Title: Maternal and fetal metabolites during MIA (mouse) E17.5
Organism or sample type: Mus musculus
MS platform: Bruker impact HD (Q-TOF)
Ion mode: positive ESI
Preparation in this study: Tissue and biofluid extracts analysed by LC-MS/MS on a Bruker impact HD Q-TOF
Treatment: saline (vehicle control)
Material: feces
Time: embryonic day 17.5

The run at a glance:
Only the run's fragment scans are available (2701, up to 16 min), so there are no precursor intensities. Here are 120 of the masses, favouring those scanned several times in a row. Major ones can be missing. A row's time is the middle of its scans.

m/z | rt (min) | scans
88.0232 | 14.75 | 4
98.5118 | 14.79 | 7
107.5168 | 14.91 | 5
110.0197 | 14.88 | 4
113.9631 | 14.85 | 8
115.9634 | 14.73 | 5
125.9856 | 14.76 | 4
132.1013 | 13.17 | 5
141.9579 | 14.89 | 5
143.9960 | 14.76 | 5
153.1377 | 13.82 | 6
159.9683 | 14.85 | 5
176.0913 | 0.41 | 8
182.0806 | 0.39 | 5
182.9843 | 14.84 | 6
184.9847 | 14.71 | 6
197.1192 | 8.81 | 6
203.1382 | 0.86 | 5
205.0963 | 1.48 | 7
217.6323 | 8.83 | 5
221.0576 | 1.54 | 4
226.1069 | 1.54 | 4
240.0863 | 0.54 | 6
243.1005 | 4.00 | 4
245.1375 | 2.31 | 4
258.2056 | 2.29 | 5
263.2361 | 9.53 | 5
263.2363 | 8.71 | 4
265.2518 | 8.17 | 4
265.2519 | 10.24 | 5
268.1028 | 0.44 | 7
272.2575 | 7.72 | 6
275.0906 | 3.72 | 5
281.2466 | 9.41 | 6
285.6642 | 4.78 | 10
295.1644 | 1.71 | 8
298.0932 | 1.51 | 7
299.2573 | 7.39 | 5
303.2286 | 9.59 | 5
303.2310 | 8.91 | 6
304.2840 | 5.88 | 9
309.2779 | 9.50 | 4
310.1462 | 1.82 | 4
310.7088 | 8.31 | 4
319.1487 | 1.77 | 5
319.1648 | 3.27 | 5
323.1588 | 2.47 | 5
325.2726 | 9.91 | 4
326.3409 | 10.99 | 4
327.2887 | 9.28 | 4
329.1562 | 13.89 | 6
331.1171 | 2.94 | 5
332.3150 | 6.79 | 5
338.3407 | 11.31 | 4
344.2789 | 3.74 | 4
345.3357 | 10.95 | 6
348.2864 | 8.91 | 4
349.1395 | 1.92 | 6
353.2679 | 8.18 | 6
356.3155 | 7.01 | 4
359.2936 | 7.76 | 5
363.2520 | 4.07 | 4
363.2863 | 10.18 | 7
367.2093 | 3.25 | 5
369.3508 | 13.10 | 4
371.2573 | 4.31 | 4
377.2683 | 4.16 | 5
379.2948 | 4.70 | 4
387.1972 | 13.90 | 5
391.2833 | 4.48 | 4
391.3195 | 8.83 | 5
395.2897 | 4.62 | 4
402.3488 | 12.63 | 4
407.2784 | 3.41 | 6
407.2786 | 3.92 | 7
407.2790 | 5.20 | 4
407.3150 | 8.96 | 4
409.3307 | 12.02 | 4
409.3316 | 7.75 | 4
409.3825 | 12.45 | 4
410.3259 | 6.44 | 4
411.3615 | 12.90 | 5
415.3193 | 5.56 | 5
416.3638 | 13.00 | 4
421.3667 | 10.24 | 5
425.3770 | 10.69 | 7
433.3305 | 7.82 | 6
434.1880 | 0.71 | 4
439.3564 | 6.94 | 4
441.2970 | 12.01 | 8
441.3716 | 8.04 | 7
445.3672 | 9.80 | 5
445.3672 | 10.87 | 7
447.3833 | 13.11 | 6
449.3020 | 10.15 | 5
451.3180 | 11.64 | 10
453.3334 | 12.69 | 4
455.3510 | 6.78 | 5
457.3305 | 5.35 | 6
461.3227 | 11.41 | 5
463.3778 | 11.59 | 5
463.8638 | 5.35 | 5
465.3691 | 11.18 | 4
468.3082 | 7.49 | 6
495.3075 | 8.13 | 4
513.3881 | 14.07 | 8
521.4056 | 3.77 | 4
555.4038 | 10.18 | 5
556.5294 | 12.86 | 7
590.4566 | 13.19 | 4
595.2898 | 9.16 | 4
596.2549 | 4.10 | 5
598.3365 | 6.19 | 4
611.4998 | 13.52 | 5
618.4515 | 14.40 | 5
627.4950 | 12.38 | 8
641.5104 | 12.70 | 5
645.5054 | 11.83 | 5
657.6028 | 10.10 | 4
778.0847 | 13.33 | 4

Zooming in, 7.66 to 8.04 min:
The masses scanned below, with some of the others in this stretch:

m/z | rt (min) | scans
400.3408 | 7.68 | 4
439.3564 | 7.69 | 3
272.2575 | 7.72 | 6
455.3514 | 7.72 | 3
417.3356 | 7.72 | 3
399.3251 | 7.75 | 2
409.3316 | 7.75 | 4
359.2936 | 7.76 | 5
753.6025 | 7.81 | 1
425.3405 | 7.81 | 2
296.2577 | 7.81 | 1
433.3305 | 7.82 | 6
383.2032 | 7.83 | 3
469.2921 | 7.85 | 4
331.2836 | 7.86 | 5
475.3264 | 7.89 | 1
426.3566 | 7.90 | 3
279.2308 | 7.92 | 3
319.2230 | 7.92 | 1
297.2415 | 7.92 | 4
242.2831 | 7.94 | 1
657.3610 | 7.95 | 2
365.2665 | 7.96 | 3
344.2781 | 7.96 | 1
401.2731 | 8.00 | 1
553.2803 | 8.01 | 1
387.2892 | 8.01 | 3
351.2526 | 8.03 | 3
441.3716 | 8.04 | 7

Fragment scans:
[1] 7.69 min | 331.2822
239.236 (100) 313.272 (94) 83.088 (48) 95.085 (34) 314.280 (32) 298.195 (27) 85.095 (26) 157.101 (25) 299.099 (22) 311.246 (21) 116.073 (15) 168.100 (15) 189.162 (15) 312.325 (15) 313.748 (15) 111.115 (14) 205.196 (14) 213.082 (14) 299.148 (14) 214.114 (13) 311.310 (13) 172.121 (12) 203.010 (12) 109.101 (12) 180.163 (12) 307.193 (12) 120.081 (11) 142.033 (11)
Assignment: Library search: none. No formula scored well. Precursor loses H2O to 313.272. Fragments with one fitting formula: 120.081 C8H10N+, 109.101 C8H13+, 95.085 C7H11+.

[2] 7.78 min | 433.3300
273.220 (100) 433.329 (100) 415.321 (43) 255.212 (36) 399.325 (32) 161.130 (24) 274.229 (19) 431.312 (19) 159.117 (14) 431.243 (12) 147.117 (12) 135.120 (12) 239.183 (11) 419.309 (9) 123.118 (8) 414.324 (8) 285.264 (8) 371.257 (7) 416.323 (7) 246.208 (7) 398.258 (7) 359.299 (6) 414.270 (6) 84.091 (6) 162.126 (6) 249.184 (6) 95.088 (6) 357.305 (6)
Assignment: C27H45O4+; most likely C27H44O4 as [M+H]+. No structure assigned. Estimated probability 0.72.
Annotated peaks:
  433.329 = C27H45O4+ precursor
  415.321 = C27H43O3+ (loss of H2O)
  371.257 = C24H35O3+
  274.229 = C19H30O+•
  273.220 = C19H29O+ (loss of C8H16O3)
  249.184 = C16H25O2+ (loss of C11H20O2)
  159.117 = C12H15+
  147.117 = C11H15+
Ranked candidates for C27H44O4 [M+H]+:
  0.20 CC1COC(C2(O)OC3CC4C5CCC6CC(O)CCC6(C)C5CCC4(C)C3C2C)C1
  0.11 CC1COC2(OC3CC4C5CCC6CC(O)CCC6(C)C5CCC4(C)C3C2C)C1CO
  0.06 Barbourgenin, CC1C2C(CC3C4CCC5CC(O)CCC5(C)C4CCC32C)OC12CCC(CO)CO2
  0.05 CC1COC2(OC3CC4C5CCC6CC(O)CCC6(C)C5CCC4(C)C3C2C)C(O)C1
  0.58 other

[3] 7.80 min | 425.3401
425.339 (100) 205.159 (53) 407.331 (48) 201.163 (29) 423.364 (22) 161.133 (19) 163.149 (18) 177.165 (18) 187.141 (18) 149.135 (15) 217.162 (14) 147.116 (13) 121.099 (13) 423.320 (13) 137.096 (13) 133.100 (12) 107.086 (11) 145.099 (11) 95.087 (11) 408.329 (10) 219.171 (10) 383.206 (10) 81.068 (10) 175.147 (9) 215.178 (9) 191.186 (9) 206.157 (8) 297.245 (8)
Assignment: Best ion formula, uncertain: C29H45O2+. A better scan would help confirm this.

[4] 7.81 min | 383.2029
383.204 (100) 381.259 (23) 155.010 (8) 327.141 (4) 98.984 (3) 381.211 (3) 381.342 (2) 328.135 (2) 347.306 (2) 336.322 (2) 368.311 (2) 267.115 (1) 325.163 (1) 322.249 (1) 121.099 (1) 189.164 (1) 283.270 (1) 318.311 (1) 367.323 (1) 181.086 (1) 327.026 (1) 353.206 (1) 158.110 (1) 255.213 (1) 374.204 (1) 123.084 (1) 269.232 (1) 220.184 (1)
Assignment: Best ion formula, uncertain: C18H32NaO7+.

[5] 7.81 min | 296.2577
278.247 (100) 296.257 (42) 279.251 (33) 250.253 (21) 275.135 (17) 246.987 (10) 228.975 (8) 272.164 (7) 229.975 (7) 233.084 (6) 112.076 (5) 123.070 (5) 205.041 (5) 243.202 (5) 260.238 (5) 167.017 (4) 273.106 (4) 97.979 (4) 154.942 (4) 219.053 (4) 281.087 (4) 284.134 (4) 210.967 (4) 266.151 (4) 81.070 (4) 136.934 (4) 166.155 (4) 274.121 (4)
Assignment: C18H34NO2+; most likely C18H33NO2 as [M+H]+. No structure assigned. Estimated probability 0.88.
Annotated peaks:
  296.257 = C18H34NO2+ precursor
  278.247 = C18H32NO+ (loss of H2O)
  250.253 = C17H32N+ (loss of CH2O2)
  112.076 = C6H10NO+ (loss of C12H24O)

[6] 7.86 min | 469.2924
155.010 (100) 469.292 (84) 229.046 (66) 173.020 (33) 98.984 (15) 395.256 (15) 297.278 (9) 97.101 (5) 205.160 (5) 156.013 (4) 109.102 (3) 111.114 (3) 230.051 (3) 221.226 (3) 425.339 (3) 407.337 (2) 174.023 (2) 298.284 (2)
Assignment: [M+H]+ of LPG O-16:1, C22H45O8P. Estimated probability 0.93.
Annotated peaks:
  469.292 = C22H46O8P+ precursor
  395.256 = C19H40O6P+ (loss of C3H6O2)
  297.278 = C19H37O2+ (loss of C3H9O6P)
  229.046 = C6H14O7P+
  173.020 = C3H10O6P+
  155.010 = C3H8O5P+
  98.984 = H4O4P+
  97.101 = C7H13+

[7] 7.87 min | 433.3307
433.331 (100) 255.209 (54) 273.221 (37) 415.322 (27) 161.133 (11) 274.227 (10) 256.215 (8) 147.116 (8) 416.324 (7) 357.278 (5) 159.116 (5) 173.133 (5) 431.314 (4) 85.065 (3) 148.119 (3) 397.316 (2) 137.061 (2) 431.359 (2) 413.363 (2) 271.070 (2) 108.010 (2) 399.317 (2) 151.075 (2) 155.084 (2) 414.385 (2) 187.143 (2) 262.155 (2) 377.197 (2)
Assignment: C27H45O4+; most likely C27H44O4 as [M+H]+. No structure assigned. Estimated probability 0.95.
Annotated peaks:
  433.331 = C27H45O4+ precursor
  357.278 = C24H37O2+ (loss of C3H8O2)
  273.221 = C19H29O+ (loss of C8H16O3)
  255.209 = C19H27+ (loss of C8H18O4)
  161.133 = C12H17+
  159.116 = C12H15+
  147.116 = C11H15+
  85.065 = C5H9O+

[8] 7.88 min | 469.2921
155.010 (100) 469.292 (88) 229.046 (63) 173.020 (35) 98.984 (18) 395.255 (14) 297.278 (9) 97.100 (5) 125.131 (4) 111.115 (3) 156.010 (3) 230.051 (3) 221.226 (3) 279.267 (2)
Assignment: [M+H]+ of LPG O-16:1, C22H45O8P. Estimated probability 0.94.
Annotated peaks:
  469.292 = C22H46O8P+ precursor
  395.255 = C19H40O6P+ (loss of C3H6O2)
  297.278 = C19H37O2+ (loss of C3H9O6P)
  229.046 = C6H14O7P+
  173.020 = C3H10O6P+
  155.010 = C3H8O5P+
  98.984 = H4O4P+
  97.100 = C7H13+

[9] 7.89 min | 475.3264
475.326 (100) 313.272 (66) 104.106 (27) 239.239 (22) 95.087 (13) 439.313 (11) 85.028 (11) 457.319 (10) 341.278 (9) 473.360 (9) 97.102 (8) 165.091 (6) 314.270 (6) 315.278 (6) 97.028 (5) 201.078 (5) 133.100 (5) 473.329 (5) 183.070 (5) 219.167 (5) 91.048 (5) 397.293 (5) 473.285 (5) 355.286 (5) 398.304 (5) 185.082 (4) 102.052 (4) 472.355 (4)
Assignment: Best ion formula, uncertain: C25H47O8+.

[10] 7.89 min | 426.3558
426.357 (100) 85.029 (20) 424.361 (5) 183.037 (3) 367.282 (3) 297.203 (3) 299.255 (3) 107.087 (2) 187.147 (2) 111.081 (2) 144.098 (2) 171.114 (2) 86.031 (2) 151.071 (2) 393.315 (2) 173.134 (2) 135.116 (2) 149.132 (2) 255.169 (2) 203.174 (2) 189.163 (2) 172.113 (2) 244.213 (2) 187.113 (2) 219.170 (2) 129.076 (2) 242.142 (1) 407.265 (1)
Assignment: Best ion formula, uncertain: C25H48NO4+. Estimated probability 0.82. Likely class: Fatty Acyls.
Annotated peaks:
  426.357 = C25H48NO4+ precursor
  367.282 = C22H39O4+ (loss of C3H9N)
  299.255 = C18H35O3+ (loss of C7H13NO)
  297.203 = C17H29O4+ (loss of C8H19N)
  189.163 = C14H21+
  187.147 = C14H19+
  149.132 = C11H17+
  135.116 = C10H15+
  85.029 = C4H5O2+

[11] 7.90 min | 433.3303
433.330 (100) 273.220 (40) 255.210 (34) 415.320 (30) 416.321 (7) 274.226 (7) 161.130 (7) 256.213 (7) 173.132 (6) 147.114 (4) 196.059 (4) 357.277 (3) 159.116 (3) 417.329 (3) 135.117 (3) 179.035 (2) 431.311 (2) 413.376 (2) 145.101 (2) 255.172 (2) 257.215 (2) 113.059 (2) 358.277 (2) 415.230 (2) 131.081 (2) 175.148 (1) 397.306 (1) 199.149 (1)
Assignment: Ion formula C27H45O4+; adduct and structure open. Estimated probability 1.00.
Annotated peaks:
  433.330 = C27H45O4+ precursor
  415.320 = C27H43O3+ (loss of H2O)
  357.277 = C24H37O2+ (loss of C3H8O2)
  273.220 = C19H29O+ (loss of C8H16O3)
  255.210 = C19H27+ (loss of C8H18O4)
  173.132 = C13H17+
  159.116 = C12H15+
  145.101 = C11H13+
  135.117 = C10H15+
  113.059 = C6H9O2+

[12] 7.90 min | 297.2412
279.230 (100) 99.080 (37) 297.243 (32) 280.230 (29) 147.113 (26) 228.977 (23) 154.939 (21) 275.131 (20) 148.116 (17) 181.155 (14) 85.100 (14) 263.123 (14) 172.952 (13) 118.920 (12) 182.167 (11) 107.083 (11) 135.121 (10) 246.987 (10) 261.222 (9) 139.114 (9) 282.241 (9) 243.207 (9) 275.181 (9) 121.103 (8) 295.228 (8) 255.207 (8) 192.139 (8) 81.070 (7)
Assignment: Ion formula C18H33O3+; adduct and structure open. Much of the strong signal is not assigned to this ion.

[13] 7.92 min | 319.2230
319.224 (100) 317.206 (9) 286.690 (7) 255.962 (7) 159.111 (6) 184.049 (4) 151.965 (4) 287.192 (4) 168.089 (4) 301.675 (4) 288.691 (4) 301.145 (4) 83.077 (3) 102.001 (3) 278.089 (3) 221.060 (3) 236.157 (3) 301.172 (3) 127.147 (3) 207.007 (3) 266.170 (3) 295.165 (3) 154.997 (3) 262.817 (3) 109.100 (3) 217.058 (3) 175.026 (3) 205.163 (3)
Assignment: Ion formula C18H32NaO3+; adduct and structure open. This ion alone may not settle the call.

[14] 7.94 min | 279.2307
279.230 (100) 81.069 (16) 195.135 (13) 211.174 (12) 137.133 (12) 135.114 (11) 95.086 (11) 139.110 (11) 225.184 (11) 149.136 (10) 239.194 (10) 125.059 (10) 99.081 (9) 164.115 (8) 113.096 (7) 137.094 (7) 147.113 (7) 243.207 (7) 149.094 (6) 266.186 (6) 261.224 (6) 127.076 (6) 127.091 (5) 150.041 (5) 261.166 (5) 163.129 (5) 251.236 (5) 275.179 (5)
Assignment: Ion formula C18H31O2+; adduct and structure open. A better scan would help confirm this.

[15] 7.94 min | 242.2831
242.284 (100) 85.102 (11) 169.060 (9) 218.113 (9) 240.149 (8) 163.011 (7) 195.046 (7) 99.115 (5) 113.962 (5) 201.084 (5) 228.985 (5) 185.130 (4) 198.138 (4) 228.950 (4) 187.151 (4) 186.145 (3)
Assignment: Ion formula C16H36N+; adduct and structure open.

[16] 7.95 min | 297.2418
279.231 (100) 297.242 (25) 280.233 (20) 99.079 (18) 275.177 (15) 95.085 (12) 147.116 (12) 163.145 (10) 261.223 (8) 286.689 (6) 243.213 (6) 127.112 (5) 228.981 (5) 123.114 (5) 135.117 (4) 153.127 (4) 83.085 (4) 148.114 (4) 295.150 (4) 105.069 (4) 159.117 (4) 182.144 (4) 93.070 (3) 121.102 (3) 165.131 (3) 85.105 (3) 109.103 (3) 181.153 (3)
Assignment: C18H33O3+; most likely C18H32O3 as [M+H]+. No structure assigned. Estimated probability 0.92.
Annotated peaks:
  297.242 = C18H33O3+ precursor
  279.231 = C18H31O2+ (loss of H2O)
  153.127 = C10H17O+ (loss of C8H16O2)
  147.116 = C11H15+
  135.117 = C10H15+ (loss of C8H18O3)
  127.112 = C8H15O+ (loss of C10H18O2)
  99.079 = C6H11O+ (loss of C12H22O2)
  95.085 = C7H11+

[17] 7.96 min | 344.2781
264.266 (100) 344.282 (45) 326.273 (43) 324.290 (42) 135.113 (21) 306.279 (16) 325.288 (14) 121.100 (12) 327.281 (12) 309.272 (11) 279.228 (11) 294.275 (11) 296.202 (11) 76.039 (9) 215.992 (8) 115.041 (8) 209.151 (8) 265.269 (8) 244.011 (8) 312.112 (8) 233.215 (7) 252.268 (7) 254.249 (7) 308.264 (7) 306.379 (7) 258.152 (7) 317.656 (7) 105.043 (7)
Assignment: Ion formula C19H38NO4+; adduct and structure open.

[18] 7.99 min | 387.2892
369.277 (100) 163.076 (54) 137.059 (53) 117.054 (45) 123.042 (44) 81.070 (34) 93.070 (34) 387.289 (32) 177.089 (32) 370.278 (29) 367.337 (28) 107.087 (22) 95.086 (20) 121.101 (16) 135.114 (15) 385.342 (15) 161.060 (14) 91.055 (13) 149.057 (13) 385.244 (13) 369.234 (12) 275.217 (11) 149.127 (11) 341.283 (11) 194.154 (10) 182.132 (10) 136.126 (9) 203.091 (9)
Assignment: Ion formula C25H39O3+; adduct and structure open. Estimated probability 0.98.
Annotated peaks:
  387.289 = C25H39O3+ precursor
  369.277 = C25H37O2+ (loss of H2O)
  341.283 = C24H37O+ (loss of CH2O2)
  177.089 = C11H13O2+
  163.076 = C10H11O2+
  161.060 = C10H9O2+
  137.059 = C8H9O2+
  121.101 = C9H13+
  117.054 = C5H9O3+
  95.086 = C7H11+
  93.070 = C7H9+
  91.055 = C7H7+
  81.070 = C6H9+

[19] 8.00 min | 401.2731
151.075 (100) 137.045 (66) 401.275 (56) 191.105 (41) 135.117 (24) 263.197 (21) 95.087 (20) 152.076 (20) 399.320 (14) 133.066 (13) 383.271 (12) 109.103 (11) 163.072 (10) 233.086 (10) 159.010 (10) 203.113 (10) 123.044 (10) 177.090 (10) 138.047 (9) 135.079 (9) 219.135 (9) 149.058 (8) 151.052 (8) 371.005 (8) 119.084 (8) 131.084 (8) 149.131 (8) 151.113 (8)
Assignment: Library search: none. No formula scored well. Fragments with one fitting formula: 135.117 C10H15+.

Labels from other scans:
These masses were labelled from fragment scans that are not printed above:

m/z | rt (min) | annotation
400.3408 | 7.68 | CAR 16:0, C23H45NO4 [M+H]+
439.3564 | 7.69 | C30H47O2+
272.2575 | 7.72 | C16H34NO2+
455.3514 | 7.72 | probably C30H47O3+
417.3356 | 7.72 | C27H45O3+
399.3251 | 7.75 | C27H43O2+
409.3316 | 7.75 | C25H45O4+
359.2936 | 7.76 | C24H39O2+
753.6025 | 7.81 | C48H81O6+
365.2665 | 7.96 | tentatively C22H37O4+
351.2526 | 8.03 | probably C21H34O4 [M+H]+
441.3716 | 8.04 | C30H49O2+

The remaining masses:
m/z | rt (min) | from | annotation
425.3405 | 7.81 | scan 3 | tentatively C29H45O2+
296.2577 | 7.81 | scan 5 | probably C18H33NO2 [M+H]+
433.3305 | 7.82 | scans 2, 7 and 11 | probably C27H44O4 [M+H]+
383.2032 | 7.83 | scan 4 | tentatively C18H32NaO7+
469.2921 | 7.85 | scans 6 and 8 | LPG O-16:1, C22H45O8P [M+H]+
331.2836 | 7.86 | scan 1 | unknown
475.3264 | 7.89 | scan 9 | tentatively C25H47O8+
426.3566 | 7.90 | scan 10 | tentatively C25H48NO4+
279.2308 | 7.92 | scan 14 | probably C18H31O2+
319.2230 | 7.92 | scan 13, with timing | probably [M+Na]+ of the molecule that gives 297.2415 (C18H32O3)
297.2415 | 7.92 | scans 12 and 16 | probably C18H32O3 [M+H]+
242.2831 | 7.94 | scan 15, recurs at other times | probably C16H36N+ (perhaps background, or a peak's tail)
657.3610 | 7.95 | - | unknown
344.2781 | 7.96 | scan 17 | probably C19H38NO4+
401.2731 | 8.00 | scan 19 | unknown
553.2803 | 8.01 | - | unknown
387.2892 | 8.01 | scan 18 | C25H39O3+

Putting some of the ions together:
- At 7.92 min, 2 masses probably come from one molecule, C18H32O3: 297.2415 [M+H]+ and 319.2230 [M+Na]+.